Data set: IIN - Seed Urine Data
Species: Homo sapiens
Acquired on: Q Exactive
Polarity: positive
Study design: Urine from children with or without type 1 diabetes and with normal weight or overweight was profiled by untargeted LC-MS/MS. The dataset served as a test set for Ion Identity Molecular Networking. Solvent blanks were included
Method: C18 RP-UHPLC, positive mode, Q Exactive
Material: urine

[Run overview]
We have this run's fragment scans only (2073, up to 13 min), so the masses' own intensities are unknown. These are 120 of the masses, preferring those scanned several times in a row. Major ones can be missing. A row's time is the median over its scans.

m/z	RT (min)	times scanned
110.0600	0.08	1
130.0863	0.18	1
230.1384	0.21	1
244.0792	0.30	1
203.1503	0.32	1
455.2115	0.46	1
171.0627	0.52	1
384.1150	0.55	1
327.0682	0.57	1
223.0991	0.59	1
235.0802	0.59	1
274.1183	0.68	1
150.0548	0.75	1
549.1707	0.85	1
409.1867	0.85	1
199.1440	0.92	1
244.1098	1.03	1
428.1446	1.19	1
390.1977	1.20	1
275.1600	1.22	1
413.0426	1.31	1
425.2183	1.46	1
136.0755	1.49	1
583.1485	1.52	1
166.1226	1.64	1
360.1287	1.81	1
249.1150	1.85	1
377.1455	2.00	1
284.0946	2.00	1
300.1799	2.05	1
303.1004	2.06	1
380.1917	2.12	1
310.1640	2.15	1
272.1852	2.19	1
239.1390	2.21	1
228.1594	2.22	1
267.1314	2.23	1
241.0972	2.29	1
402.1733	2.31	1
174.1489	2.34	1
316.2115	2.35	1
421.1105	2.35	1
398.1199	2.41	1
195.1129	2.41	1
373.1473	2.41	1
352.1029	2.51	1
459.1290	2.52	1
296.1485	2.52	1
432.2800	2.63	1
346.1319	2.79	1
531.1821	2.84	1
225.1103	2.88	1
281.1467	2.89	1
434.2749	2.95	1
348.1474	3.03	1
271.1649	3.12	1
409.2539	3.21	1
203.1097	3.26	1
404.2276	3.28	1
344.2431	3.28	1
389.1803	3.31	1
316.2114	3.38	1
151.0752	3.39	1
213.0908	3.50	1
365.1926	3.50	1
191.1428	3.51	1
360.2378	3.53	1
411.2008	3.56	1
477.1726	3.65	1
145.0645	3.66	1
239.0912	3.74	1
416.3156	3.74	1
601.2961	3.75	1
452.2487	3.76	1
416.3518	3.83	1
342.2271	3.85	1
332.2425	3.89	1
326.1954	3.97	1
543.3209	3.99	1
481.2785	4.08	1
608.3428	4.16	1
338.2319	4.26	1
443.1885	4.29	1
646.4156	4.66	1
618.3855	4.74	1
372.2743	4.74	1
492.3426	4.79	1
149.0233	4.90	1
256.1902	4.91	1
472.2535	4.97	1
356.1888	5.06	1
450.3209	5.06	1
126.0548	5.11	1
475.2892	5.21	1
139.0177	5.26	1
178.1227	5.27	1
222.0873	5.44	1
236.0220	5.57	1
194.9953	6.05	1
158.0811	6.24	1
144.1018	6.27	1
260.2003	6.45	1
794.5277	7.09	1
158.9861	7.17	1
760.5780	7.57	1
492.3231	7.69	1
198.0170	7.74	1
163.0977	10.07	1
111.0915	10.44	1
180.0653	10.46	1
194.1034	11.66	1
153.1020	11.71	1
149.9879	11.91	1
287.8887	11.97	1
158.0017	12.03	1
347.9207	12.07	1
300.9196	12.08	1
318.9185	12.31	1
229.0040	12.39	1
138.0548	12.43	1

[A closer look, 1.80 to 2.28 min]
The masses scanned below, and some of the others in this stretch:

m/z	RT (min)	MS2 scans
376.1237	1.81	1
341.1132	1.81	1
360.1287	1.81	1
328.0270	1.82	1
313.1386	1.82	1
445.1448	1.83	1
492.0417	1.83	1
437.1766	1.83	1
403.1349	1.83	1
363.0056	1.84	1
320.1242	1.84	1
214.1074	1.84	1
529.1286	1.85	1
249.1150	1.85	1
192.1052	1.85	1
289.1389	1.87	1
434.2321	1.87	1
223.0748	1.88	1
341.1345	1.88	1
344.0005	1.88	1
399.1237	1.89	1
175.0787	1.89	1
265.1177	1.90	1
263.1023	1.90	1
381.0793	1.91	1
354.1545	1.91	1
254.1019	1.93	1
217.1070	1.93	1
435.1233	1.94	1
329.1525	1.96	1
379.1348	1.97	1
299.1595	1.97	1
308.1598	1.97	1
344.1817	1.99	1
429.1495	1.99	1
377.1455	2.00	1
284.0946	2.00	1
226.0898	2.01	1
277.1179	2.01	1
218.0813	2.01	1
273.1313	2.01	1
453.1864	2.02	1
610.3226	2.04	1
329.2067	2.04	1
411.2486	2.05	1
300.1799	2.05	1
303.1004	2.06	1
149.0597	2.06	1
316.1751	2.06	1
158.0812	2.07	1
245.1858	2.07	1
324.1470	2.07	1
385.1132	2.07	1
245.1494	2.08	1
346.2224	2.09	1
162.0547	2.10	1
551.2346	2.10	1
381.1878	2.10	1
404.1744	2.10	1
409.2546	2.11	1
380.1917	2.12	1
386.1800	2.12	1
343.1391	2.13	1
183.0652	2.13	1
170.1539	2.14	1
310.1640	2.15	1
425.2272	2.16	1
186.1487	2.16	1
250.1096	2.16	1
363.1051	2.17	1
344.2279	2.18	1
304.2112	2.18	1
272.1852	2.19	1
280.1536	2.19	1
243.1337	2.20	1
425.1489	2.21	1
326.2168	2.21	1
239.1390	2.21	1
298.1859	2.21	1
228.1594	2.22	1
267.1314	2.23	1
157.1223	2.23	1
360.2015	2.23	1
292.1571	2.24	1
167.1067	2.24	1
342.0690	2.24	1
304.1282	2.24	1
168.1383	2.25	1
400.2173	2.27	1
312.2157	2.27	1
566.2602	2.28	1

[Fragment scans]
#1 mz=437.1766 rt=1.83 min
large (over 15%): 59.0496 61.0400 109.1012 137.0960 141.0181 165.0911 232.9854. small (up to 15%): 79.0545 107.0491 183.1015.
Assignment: Tentative composition C17H29N2O11+.
Peak formulas, by exact mass:
- m/z 59.0496 C3H7O+
- m/z 79.0545 C6H7+
- m/z 107.0491 C7H7O+
- m/z 109.1012 C8H13+
- m/z 137.0960 C9H13O+
- m/z 141.0181 C6H5O4+
- m/z 165.0911 C10H13O2+
- m/z 183.1015 C10H15O3+

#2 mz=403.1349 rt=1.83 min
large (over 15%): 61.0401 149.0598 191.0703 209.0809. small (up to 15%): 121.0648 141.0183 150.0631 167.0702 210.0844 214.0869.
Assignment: Ranked ion formulas (unconfirmed): C16H23N2O10+, score 0.61. The first would be C16H22N2O10 as [M+H]+. Under C16H23N2O10+: assigned product ions: 214.0869 C13H12NO2+, 209.0809 C11H13O4+, 191.0703 C11H11O3+, 167.0702 C9H11O3+, 149.0598 C9H9O2+, 141.0183 C6H5O4+, 121.0648 C8H9O+.

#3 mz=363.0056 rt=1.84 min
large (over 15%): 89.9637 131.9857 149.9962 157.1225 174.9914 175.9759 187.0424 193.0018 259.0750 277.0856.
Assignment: Fragments with one fitting formula: 157.1225 C9H17O2+.

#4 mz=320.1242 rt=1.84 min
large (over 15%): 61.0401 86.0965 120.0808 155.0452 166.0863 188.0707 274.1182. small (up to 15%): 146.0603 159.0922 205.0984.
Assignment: Tentatively aspartyltryptophan, NC(CC(=O)O)C(=O)NC(Cc1c[nH]c2ccccc12)C(=O)O or a related isomer (C15H17N3O5, [M+H]+). Class: Carboxylic acids and derivatives.
Possible structures for C15H17N3O5 [M+H]+ (probability):
- aspartyltryptophan, NC(CC(=O)O)C(=O)NC(Cc1c[nH]c2ccccc12)C(=O)O, p=19%
- not listed, p=81%
Peak formulas, by exact mass:
- m/z 86.0965 C5H12N+
- m/z 120.0808 C8H10N+
- m/z 146.0603 C9H8NO+ loss of C6H10N2O4
- m/z 155.0452 C6H7N2O3+ loss of C9H11NO2
- m/z 159.0922 C10H11N2+ loss of C5H7NO5
- m/z 166.0863 C9H12NO2+ loss of C6H6N2O3
- m/z 188.0707 C11H10NO2+ loss of C4H8N2O3
- m/z 274.1182 C14H16N3O3+ loss of CH2O2

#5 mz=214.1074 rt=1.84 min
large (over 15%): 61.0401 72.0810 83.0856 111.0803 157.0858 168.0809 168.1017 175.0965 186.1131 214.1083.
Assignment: The ion is C10H16NO4+.
Peak formulas, by exact mass:
- m/z 72.0810 C4H10N+ loss of C6H6O4
- m/z 83.0856 C6H11+ loss of C4H5NO4
- m/z 111.0803 C7H11O+ loss of C3H5NO3
- m/z 157.0858 C8H13O3+ loss of C2H3NO
- m/z 168.1017 C9H14NO2+ loss of CH2O2
- m/z 175.0965 C8H15O4+ loss of C2HN
- m/z 186.1131 C9H16NO3+ loss of CO
- m/z 214.1083 precursor

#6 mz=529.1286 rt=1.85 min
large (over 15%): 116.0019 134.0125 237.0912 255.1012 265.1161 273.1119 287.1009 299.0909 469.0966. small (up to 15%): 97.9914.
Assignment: No annotation.

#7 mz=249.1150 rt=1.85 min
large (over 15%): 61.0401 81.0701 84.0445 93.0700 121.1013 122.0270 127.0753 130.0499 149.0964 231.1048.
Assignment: Losses from the precursor: H2O to 231.1048. Fragments with one fitting formula: 127.0753 C7H11O2+, 121.1013 C9H13+, 93.0700 C7H9+, 81.0701 C6H9+.

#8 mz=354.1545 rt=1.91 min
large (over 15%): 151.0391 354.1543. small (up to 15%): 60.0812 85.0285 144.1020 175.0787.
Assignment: The ion is C17H24NO7+.
Peak formulas, by exact mass:
- m/z 60.0812 C3H10N+
- m/z 85.0285 C4H5O2+
- m/z 144.1020 C7H14NO2+
- m/z 151.0391 C8H7O3+
- m/z 354.1543 precursor

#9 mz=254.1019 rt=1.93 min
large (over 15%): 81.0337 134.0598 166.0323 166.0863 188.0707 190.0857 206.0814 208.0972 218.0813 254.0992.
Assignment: Ion C12H16NO5+, likely [M+H]+ of C12H15NO5; structure open. Class: Carboxylic acids and derivatives.
Peak formulas, by exact mass:
- m/z 81.0337 C5H5O+ loss of C7H11NO4
- m/z 134.0598 C8H8NO+ loss of C4H8O4
- m/z 166.0863 C9H12NO2+ loss of C3H4O3
- m/z 188.0707 C11H10NO2+
- m/z 190.0857 C11H12NO2+ loss of CH2O2 + H2O
- m/z 206.0814 C11H12NO3+ loss of CH4O2
- m/z 208.0972 C11H14NO3+ loss of CH2O2
- m/z 218.0813 C12H12NO3+ loss of 2 H2O
- m/z 254.0992 precursor

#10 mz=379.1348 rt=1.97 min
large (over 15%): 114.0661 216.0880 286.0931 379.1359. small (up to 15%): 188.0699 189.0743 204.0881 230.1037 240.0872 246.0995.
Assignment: Ion C15H19N6O6+, likely [M+H]+ of C15H18N6O6; structure open.
Possible structures for C15H18N6O6 [M+H]+ (probability):
- COC(=O)NC(C(=O)O)C(O)Cc1c(C)nc2n(C)c3nc[nH]c3c(=O)n12 (in silico), p=22%
- not listed, p=78%
Peak formulas, by exact mass:
- m/z 114.0661 C4H8N3O+
- m/z 188.0699 C11H10NO2+ loss of C4H9N5O4
- m/z 204.0881 C9H10N5O+ loss of C6H9NO5
- m/z 216.0880 C10H10N5O+ loss of C5H9NO5
- m/z 230.1037 C11H12N5O+ loss of C4H7NO5
- m/z 286.0931 C13H12N5O3+ loss of C2H7NO3
- m/z 379.1359 precursor

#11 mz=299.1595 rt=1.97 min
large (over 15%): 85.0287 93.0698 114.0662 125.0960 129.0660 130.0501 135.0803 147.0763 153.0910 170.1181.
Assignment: Ion C14H23N2O5+, likely [M+H]+ of C14H22N2O5; structure open. Class: Carboxylic acids and derivatives.
Peak formulas, by exact mass:
- m/z 85.0287 C4H5O2+
- m/z 93.0698 C7H9+
- m/z 125.0960 C8H13O+ loss of C6H10N2O4
- m/z 129.0660 C5H9N2O2+ loss of C9H14O3
- m/z 130.0501 C5H8NO3+ loss of C9H15NO2
- m/z 135.0803 C9H11O+ loss of C5H12N2O4
- m/z 147.0763 C5H11N2O3+ loss of C9H12O2
- m/z 153.0910 C9H13O2+ loss of C5H10N2O3
- m/z 170.1181 C9H16NO2+ loss of C5H7NO3

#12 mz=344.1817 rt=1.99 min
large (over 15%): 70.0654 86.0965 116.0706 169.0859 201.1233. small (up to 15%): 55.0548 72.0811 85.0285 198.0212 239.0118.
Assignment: Ion C15H26N3O6+, likely [M+H]+ of C15H25N3O6; structure open. Class: Carboxylic acids and derivatives.
Peak formulas, by exact mass:
- m/z 55.0548 C4H7+
- m/z 70.0654 C4H8N+
- m/z 72.0811 C4H10N+
- m/z 85.0285 C4H5O2+
- m/z 86.0965 C5H12N+
- m/z 116.0706 C5H10NO2+
- m/z 169.0859 C9H13O3+ loss of C6H13N3O3
- m/z 201.1233 C9H17N2O3+ loss of C6H9NO3

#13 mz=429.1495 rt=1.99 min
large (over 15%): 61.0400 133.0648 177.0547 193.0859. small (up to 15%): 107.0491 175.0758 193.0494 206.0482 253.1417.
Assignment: Ranked ion formulas (unconfirmed): C18H25N2O10+, score 0.61. The first would be C18H24N2O10 as [M+H]+. Under C18H25N2O10+: assigned ions: 193.0859 C11H13O3+, 193.0494 C10H9O4+, 177.0547 C10H9O3+, 175.0758 C11H11O2+, 133.0648 C9H9O+, 107.0491 C7H7O+.

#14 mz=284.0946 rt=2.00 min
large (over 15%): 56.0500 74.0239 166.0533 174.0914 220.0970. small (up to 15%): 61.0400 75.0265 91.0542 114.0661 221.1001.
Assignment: Ion C13H18NO4S+, likely [M+H]+ of C13H17NO4S; structure open.
Possible structures for C13H17NO4S [M+H]+ (probability):
- 4-methylsulfinyl-2-[(2-phenylacetyl)amino]butanoic acid, CS(=O)CCC(NC(=O)Cc1ccccc1)C(=O)O (in silico), p=22%
- not listed, p=78%
Peak formulas, by exact mass:
- m/z 56.0500 C3H6N+
- m/z 74.0239 C2H4NO2+
- m/z 75.0265 C3H7S+
- m/z 91.0542 C7H7+ loss of C6H11NO4S
- m/z 166.0533 C5H12NO3S+ loss of C8H6O
- m/z 174.0914 C11H12NO+ loss of C2H6O3S
- m/z 220.0970 C12H14NO3+ loss of CH4OS

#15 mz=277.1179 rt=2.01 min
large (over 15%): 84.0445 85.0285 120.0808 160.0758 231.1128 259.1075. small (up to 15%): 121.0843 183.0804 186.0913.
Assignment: Ion C14H17N2O4+, likely [M+H]+ of C14H16N2O4; structure open.
Possible structures for C14H16N2O4 [M+H]+ (probability):
- 3-(5-benzyl-3,6-dioxopiperazin-2-yl)propanoic acid, O=C(O)CCC1NC(=O)C(Cc2ccccc2)NC1=O, p=16%
- not listed, p=84%
Peak formulas, by exact mass:
- m/z 84.0445 C4H6NO+ loss of C10H11NO3
- m/z 85.0285 C4H5O2+ loss of C10H12N2O2
- m/z 120.0808 C8H10N+ loss of C6H7NO4
- m/z 160.0758 C10H10NO+ loss of C4H7NO3
- m/z 183.0804 C13H11O+ loss of CH6N2O3
- m/z 186.0913 C12H12NO+ loss of C2H5NO3
- m/z 231.1128 C13H15N2O2+ loss of CH2O2
- m/z 259.1075 C14H15N2O3+ loss of H2O

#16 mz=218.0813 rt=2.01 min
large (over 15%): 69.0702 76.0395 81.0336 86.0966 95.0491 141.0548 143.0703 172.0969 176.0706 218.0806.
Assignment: The ion is C12H12NO3+.
Peak formulas, by exact mass:
- m/z 76.0395 C2H6NO2+ loss of C10H6O
- m/z 81.0336 C5H5O+ loss of C7H7NO2
- m/z 95.0491 C6H7O+ loss of C6H5NO2
- m/z 141.0548 C7H9O3+ loss of C5H3N
- m/z 176.0706 C10H10NO2+ loss of C2H2O
- m/z 218.0806 precursor

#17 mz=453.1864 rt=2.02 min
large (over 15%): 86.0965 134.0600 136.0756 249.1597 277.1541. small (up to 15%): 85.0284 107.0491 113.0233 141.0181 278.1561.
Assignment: Ion C21H29N2O9+, likely [M+H]+ of C21H28N2O9; structure open.
Possible structures for C21H28N2O9 [M+H]+ (probability):
- CC(C)CC1NC(=O)C(Cc2ccc(OC3OC(C(=O)O)C(O)C(O)C3O)cc2)NC1=O (in silico), p=16%
- CCC(C)C1NC(=O)C(Cc2ccc(OC3OC(C(=O)O)C(O)C(O)C3O)cc2)NC1=O (in silico), p=5%
- not listed, p=79%
Peak formulas, by exact mass:
- m/z 85.0284 C4H5O2+
- m/z 86.0965 C5H12N+
- m/z 107.0491 C7H7O+
- m/z 113.0233 C5H5O3+
- m/z 134.0600 C8H8NO+
- m/z 136.0756 C8H10NO+
- m/z 141.0181 C6H5O4+
- m/z 249.1597 C14H21N2O2+
- m/z 277.1541 C15H21N2O3+ loss of C6H8O6

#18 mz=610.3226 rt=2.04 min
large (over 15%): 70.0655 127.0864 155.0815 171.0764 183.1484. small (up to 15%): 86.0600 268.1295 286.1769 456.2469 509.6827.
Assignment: Ion C27H44N7O9+, likely [M+H]+ of C27H43N7O9; structure open.
Possible structures for C27H43N7O9 [M+H]+ (probability):
- CC(C)CC(NC(=O)C1CCCN1C(=O)CNC(=O)C1CC(O)CN1C(=O)C1CCCN1C(=O)CN)C(=O)NCC(=O)O (in silico), p=18%
- not listed, p=82%
Peak formulas, by exact mass:
- m/z 70.0655 C4H8N+
- m/z 86.0600 C4H8NO+
- m/z 127.0864 C6H11N2O+
- m/z 155.0815 C7H11N2O2+
- m/z 171.0764 C7H11N2O3+
- m/z 183.1484 C10H19N2O+

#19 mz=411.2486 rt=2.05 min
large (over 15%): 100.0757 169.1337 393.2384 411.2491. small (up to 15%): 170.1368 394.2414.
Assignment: Tentative composition C21H35N2O6+.
Peak formulas, by exact mass:
- m/z 100.0757 C5H10NO+
- m/z 169.1337 C9H17N2O+
- m/z 393.2384 C21H33N2O5+ loss of H2O
- m/z 411.2491 precursor

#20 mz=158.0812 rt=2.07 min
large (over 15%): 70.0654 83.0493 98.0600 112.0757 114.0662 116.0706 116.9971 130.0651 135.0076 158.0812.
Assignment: Ion C7H12NO3+, likely [M+H]+ of C7H11NO3; structure open.

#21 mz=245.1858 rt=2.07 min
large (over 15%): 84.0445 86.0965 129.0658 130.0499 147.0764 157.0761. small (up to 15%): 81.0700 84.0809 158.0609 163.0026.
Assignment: Ion C12H25N2O3+, likely [M+H]+ of C12H24N2O3; structure open. Class: Carboxylic acids and derivatives.
Peak formulas, by exact mass:
- m/z 81.0700 C6H9+ loss of C6H16N2O3
- m/z 84.0445 C4H6NO+ loss of C8H19NO2
- m/z 84.0809 C5H10N+ loss of C7H15NO3
- m/z 86.0965 C5H12N+ loss of C7H13NO3
- m/z 129.0658 C5H9N2O2+ loss of C7H16O
- m/z 130.0499 C5H8NO3+ loss of C7H17N
- m/z 147.0764 C5H11N2O3+ loss of C7H14

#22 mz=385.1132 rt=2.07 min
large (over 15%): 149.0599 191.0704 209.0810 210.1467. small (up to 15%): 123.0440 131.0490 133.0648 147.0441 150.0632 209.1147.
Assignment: The ion is C17H21O10+.
Peak formulas, by exact mass:
- m/z 123.0440 C7H7O2+
- m/z 131.0490 C9H7O+
- m/z 133.0648 C9H9O+
- m/z 147.0441 C9H7O2+
- m/z 149.0599 C9H9O2+
- m/z 191.0704 C11H11O3+ loss of C6H10O7
- m/z 209.0810 C11H13O4+ loss of C6H8O6

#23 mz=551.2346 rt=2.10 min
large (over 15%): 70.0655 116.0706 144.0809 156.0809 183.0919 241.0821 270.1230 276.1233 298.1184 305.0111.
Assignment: Ion C25H35N4O10+, likely [M+H]+ of C25H34N4O10; structure open.
Peak formulas, by exact mass:
- m/z 70.0655 C4H8N+
- m/z 116.0706 C5H10NO2+
- m/z 144.0809 C10H10N+
- m/z 156.0809 C11H10N+
- m/z 183.0919 C12H11N2+
- m/z 241.0821 C10H13N2O5+
- m/z 270.1230 C15H16N3O2+
- m/z 276.1233 C15H18NO4+
- m/z 298.1184 C16H16N3O3+
- m/z 305.0111 C8H7N3O10+•

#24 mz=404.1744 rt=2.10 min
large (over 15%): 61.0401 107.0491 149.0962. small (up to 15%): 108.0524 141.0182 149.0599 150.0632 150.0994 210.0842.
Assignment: Fragments with one fitting formula: 149.0962 C10H13O+, 107.0491 C7H7O+.

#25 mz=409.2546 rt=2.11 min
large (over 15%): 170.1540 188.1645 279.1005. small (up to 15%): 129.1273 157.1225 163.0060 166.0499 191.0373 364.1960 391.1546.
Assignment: Fragments with one fitting formula: 170.1540 C10H20NO+, 157.1225 C9H17O2+, 129.1273 C8H17O+. Ranked ion formulas (unconfirmed): C18H37N2O8+, score 0.12.

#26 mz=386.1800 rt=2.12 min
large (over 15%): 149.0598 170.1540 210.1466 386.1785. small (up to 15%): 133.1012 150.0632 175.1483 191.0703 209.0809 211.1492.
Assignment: Fragments with one fitting formula: 170.1540 C10H20NO+, 133.1012 C10H13+.

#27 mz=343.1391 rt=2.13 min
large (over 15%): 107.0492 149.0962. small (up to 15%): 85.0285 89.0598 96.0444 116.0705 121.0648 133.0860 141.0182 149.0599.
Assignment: Fragments with one fitting formula: 149.0962 C10H13O+, 133.0860 C6H13O3+, 121.0648 C8H9O+, 116.0705 C5H10NO2+, 107.0492 C7H7O+, 96.0444 C5H6NO+, 89.0598 C4H9O2+, 85.0285 C4H5O2+. Ranked ion formulas (unconfirmed): C17H19N4O4+, score 0.09.

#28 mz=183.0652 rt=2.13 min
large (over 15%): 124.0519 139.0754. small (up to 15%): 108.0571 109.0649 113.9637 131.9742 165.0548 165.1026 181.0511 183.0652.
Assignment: Ion C9H11O4+, likely [M+H]+ of C9H10O4; structure open.
Possible structures for C9H10O4 [M+H]+ (probability):
- Veratric acid, COc1ccc(C(=O)O)cc1OC, p=49%
- not listed, p=51%
Peak formulas, by exact mass:
- m/z 109.0649 C7H9O+ loss of C2H2O3
- m/z 124.0519 C7H8O2+•
- m/z 139.0754 C8H11O2+ loss of CO2
- m/z 165.0548 C9H9O3+ loss of H2O
- m/z 183.0652 precursor

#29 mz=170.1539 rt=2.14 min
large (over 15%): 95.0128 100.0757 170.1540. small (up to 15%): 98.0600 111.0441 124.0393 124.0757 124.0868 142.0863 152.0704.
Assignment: Ion C10H20NO+, likely [M+H]+ of C10H19NO; structure open.

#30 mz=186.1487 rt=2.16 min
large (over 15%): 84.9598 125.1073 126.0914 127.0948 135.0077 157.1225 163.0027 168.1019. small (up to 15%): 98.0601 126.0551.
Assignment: Ion C10H20NO2+, likely [M+H]+ of C10H19NO2; structure open. Much of the strong signal is not assigned to this ion.

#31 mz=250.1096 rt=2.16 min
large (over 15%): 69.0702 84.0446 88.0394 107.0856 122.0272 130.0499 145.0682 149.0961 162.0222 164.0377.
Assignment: Ion C10H20NO4S+, likely [M+H]+ of C10H19NO4S; structure open. Class: Carboxylic acids and derivatives.
Peak formulas, by exact mass:
- m/z 69.0702 C5H9+ loss of C5H11NO4S
- m/z 84.0446 C4H6NO+ loss of C6H14O3S
- m/z 88.0394 C3H6NO2+ loss of C7H14O2S
- m/z 107.0856 C8H11+
- m/z 122.0272 C3H8NO2S+ loss of C7H12O2
- m/z 130.0499 C5H8NO3+ loss of C5H12OS
- m/z 145.0682 C7H13OS+ loss of C3H7NO3
- m/z 149.0961 C10H13O+
- m/z 162.0222 C5H8NO3S+ loss of C5H12O
- m/z 164.0377 C5H10NO3S+ loss of C5H10O

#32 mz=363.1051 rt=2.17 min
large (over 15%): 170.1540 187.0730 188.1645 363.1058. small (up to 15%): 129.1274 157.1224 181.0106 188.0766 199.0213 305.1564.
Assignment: Tentative composition C16H20NaO8+.

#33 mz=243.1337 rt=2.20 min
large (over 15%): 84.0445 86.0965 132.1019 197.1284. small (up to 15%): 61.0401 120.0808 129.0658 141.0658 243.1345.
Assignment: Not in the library, but it fragments like Pyroglutamylvaline (CC(C)C(NC(=O)C1CCC(=O)N1)C(=O)O) offset by +14.0157 = +CH2. That gives C11H18N2O4 ([M+H]+). Likely change: one more CH2 (methylated form or homolog). The scaffold is a hypothesis.
Peak formulas, by exact mass:
- m/z 84.0445 C4H6NO+ loss of C7H13NO3
- m/z 86.0965 C5H12N+ loss of C6H7NO4
- m/z 129.0658 C5H9N2O2+ loss of C6H10O2
- m/z 132.1019 C6H14NO2+ loss of C5H5NO2
- m/z 197.1284 C10H17N2O2+ loss of CH2O2
- m/z 243.1345 precursor

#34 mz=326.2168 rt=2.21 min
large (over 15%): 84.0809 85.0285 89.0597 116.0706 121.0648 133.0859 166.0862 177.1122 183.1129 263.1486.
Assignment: The ion is C14H32NO7+. This ion alone may not settle the call.
Peak formulas, by exact mass:
- m/z 84.0809 C5H10N+
- m/z 85.0285 C4H5O2+
- m/z 89.0597 C4H9O2+
- m/z 116.0706 C5H10NO2+
- m/z 121.0648 C8H9O+
- m/z 133.0859 C6H13O3+ loss of C8H19NO4
- m/z 166.0862 C9H12NO2+
- m/z 177.1122 C8H17O4+ loss of C6H15NO3
- m/z 263.1486 C12H23O6+

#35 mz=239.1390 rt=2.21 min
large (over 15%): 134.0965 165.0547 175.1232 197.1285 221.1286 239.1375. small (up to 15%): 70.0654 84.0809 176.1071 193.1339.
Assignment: Ion C12H19N2O3+, likely [M+H]+ of C12H18N2O3; structure open.
Peak formulas, by exact mass:
- m/z 70.0654 C4H8N+ loss of C8H11NO3
- m/z 84.0809 C5H10N+ loss of C7H9NO3
- m/z 134.0965 C9H12N+ loss of C3H7NO3
- m/z 165.0547 C9H9O3+ loss of C3H10N2
- m/z 175.1232 C11H15N2+ loss of CH2O2 + H2O
- m/z 176.1071 C11H14NO+ loss of CH5NO2
- m/z 193.1339 C11H17N2O+ loss of CH2O2
- m/z 197.1285 C10H17N2O2+ loss of C2H2O
- m/z 221.1286 C12H17N2O2+ loss of H2O
- m/z 239.1375 precursor

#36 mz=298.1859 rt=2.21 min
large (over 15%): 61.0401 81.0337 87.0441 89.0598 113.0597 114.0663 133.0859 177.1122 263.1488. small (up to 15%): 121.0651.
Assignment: Ion C12H28NO7+, likely [M+NH4]+ of C12H24O7; structure open. Class: Organooxygen compounds.
Possible structures for C12H24O7 [M+NH4]+ (probability):
- O=CCOCCOCCOCCOCCOCCO, p=15%
- 1,4,7,10,13,16-hexaoxacyclooctadecan-2-ol, OC1COCCOCCOCCOCCOCCO1, p=8%
- 1,4,7,10,13-pentaoxacycloheptadecane-15,16-diol, OC1COCCOCCOCCOCCOCC1O, p=7%
- O=C(CCCO)OCCOCCOCCOCCO (in silico), p=6%
- not listed, p=64%
Peak formulas, by exact mass:
- m/z 81.0337 C5H5O+
- m/z 87.0441 C4H7O2+
- m/z 89.0598 C4H9O2+
- m/z 113.0597 C6H9O2+
- m/z 121.0651 C8H9O+
- m/z 133.0859 C6H13O3+ loss of C6H15NO4
- m/z 177.1122 C8H17O4+ loss of C4H11NO3
- m/z 263.1488 C12H23O6+ loss of H2O + NH3

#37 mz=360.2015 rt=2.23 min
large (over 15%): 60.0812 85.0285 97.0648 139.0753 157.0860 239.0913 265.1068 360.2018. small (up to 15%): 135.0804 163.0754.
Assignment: Ion C17H30NO7+, likely [M+H]+ of C17H29NO7; structure open.
Peak formulas, by exact mass:
- m/z 60.0812 C3H10N+
- m/z 85.0285 C4H5O2+
- m/z 97.0648 C6H9O+
- m/z 135.0804 C9H11O+
- m/z 139.0753 C8H11O2+
- m/z 157.0860 C8H13O3+
- m/z 163.0754 C10H11O2+
- m/z 265.1068 C14H17O5+
- m/z 360.2018 precursor

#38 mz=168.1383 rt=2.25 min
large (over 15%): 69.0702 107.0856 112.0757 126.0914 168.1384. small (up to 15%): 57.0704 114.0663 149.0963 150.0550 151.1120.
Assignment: The ion is C10H18NO+.
Peak formulas, by exact mass:
- m/z 57.0704 C4H9+ loss of C6H9NO
- m/z 69.0702 C5H9+ loss of C5H9NO
- m/z 107.0856 C8H11+ loss of C2H7NO
- m/z 112.0757 C6H10NO+ loss of C4H8
- m/z 126.0914 C7H12NO+ loss of C3H6
- m/z 151.1120 C10H15O+ loss of NH3
- m/z 168.1384 precursor

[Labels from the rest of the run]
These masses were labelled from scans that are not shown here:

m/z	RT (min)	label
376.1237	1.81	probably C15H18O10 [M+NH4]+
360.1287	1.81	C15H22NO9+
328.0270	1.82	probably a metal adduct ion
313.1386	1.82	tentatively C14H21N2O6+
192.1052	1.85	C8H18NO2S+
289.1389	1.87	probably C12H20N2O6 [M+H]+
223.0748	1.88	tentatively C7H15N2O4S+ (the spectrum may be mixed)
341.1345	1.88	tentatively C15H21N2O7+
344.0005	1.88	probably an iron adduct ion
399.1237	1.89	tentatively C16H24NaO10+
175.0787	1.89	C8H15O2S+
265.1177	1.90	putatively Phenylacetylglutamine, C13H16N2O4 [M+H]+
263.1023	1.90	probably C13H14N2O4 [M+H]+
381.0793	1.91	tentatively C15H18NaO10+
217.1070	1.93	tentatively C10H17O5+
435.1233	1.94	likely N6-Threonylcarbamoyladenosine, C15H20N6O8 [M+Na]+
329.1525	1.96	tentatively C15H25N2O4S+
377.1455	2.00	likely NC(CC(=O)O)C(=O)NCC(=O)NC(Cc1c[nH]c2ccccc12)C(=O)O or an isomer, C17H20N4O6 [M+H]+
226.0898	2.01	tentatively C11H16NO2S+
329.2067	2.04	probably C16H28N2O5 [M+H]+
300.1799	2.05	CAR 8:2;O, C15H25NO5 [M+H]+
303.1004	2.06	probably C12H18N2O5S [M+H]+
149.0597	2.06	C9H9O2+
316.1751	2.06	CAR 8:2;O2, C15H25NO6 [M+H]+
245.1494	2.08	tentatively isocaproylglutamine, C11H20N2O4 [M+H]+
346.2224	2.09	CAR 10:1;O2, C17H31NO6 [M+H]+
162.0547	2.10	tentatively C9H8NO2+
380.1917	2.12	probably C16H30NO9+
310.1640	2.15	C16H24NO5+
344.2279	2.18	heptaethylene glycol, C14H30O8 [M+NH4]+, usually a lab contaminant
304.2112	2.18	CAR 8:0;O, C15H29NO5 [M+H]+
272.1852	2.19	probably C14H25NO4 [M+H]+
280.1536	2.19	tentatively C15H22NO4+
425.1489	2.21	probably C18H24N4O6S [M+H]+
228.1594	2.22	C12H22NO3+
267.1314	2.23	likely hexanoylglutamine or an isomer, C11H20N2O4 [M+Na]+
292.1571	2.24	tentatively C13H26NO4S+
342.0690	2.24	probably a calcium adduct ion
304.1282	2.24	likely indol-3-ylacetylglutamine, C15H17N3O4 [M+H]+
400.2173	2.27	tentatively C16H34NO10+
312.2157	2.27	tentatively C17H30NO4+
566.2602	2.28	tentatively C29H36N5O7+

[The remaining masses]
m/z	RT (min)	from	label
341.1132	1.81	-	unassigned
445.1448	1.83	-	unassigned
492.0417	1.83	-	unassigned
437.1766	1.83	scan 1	tentatively C17H29N2O11+
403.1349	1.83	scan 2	unassigned
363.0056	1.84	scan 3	unassigned
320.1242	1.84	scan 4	tentatively aspartyltryptophan or an isomer, C15H17N3O5 [M+H]+
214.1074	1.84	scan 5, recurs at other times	C10H16NO4+ (perhaps background, or a peak's tail)
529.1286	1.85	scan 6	unassigned
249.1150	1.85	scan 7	unassigned
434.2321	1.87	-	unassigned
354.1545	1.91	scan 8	C17H24NO7+
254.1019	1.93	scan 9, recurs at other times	probably C12H15NO5 [M+H]+ (perhaps background, or a peak's tail)
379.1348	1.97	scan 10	probably C15H18N6O6 [M+H]+
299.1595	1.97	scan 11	probably C14H22N2O5 [M+H]+
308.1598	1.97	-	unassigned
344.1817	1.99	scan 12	probably C15H25N3O6 [M+H]+
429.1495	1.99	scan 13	unassigned
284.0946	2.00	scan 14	probably C13H17NO4S [M+H]+
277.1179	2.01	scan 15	probably C14H16N2O4 [M+H]+
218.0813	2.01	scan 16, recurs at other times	C12H12NO3+ (perhaps background, or a peak's tail)
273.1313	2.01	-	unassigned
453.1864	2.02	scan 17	probably C21H28N2O9 [M+H]+
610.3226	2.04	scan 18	probably C27H43N7O9 [M+H]+
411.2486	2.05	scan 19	tentatively C21H35N2O6+
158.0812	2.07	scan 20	probably C7H11NO3 [M+H]+
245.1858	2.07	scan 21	probably C12H24N2O3 [M+H]+
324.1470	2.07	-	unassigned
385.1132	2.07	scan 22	C17H21O10+
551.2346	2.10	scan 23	probably C25H34N4O10 [M+H]+
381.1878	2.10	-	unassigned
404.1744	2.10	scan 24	unassigned
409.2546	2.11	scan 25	unassigned
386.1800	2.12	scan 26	unassigned
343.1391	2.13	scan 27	unassigned
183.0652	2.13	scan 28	probably C9H10O4 [M+H]+
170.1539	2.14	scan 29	probably C10H19NO [M+H]+
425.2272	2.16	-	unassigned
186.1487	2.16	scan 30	probably C10H19NO2 [M+H]+ (the spectrum may be mixed)
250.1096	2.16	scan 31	probably C10H19NO4S [M+H]+
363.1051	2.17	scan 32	tentatively C16H20NaO8+
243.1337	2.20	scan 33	probably C11H18N2O4 [M+H]+
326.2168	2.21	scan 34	probably C14H32NO7+
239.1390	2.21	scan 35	probably C12H18N2O3 [M+H]+
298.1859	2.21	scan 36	probably C12H24O7 [M+NH4]+
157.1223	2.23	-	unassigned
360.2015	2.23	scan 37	probably C17H29NO7 [M+H]+
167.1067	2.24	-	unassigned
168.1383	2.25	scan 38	C10H18NO+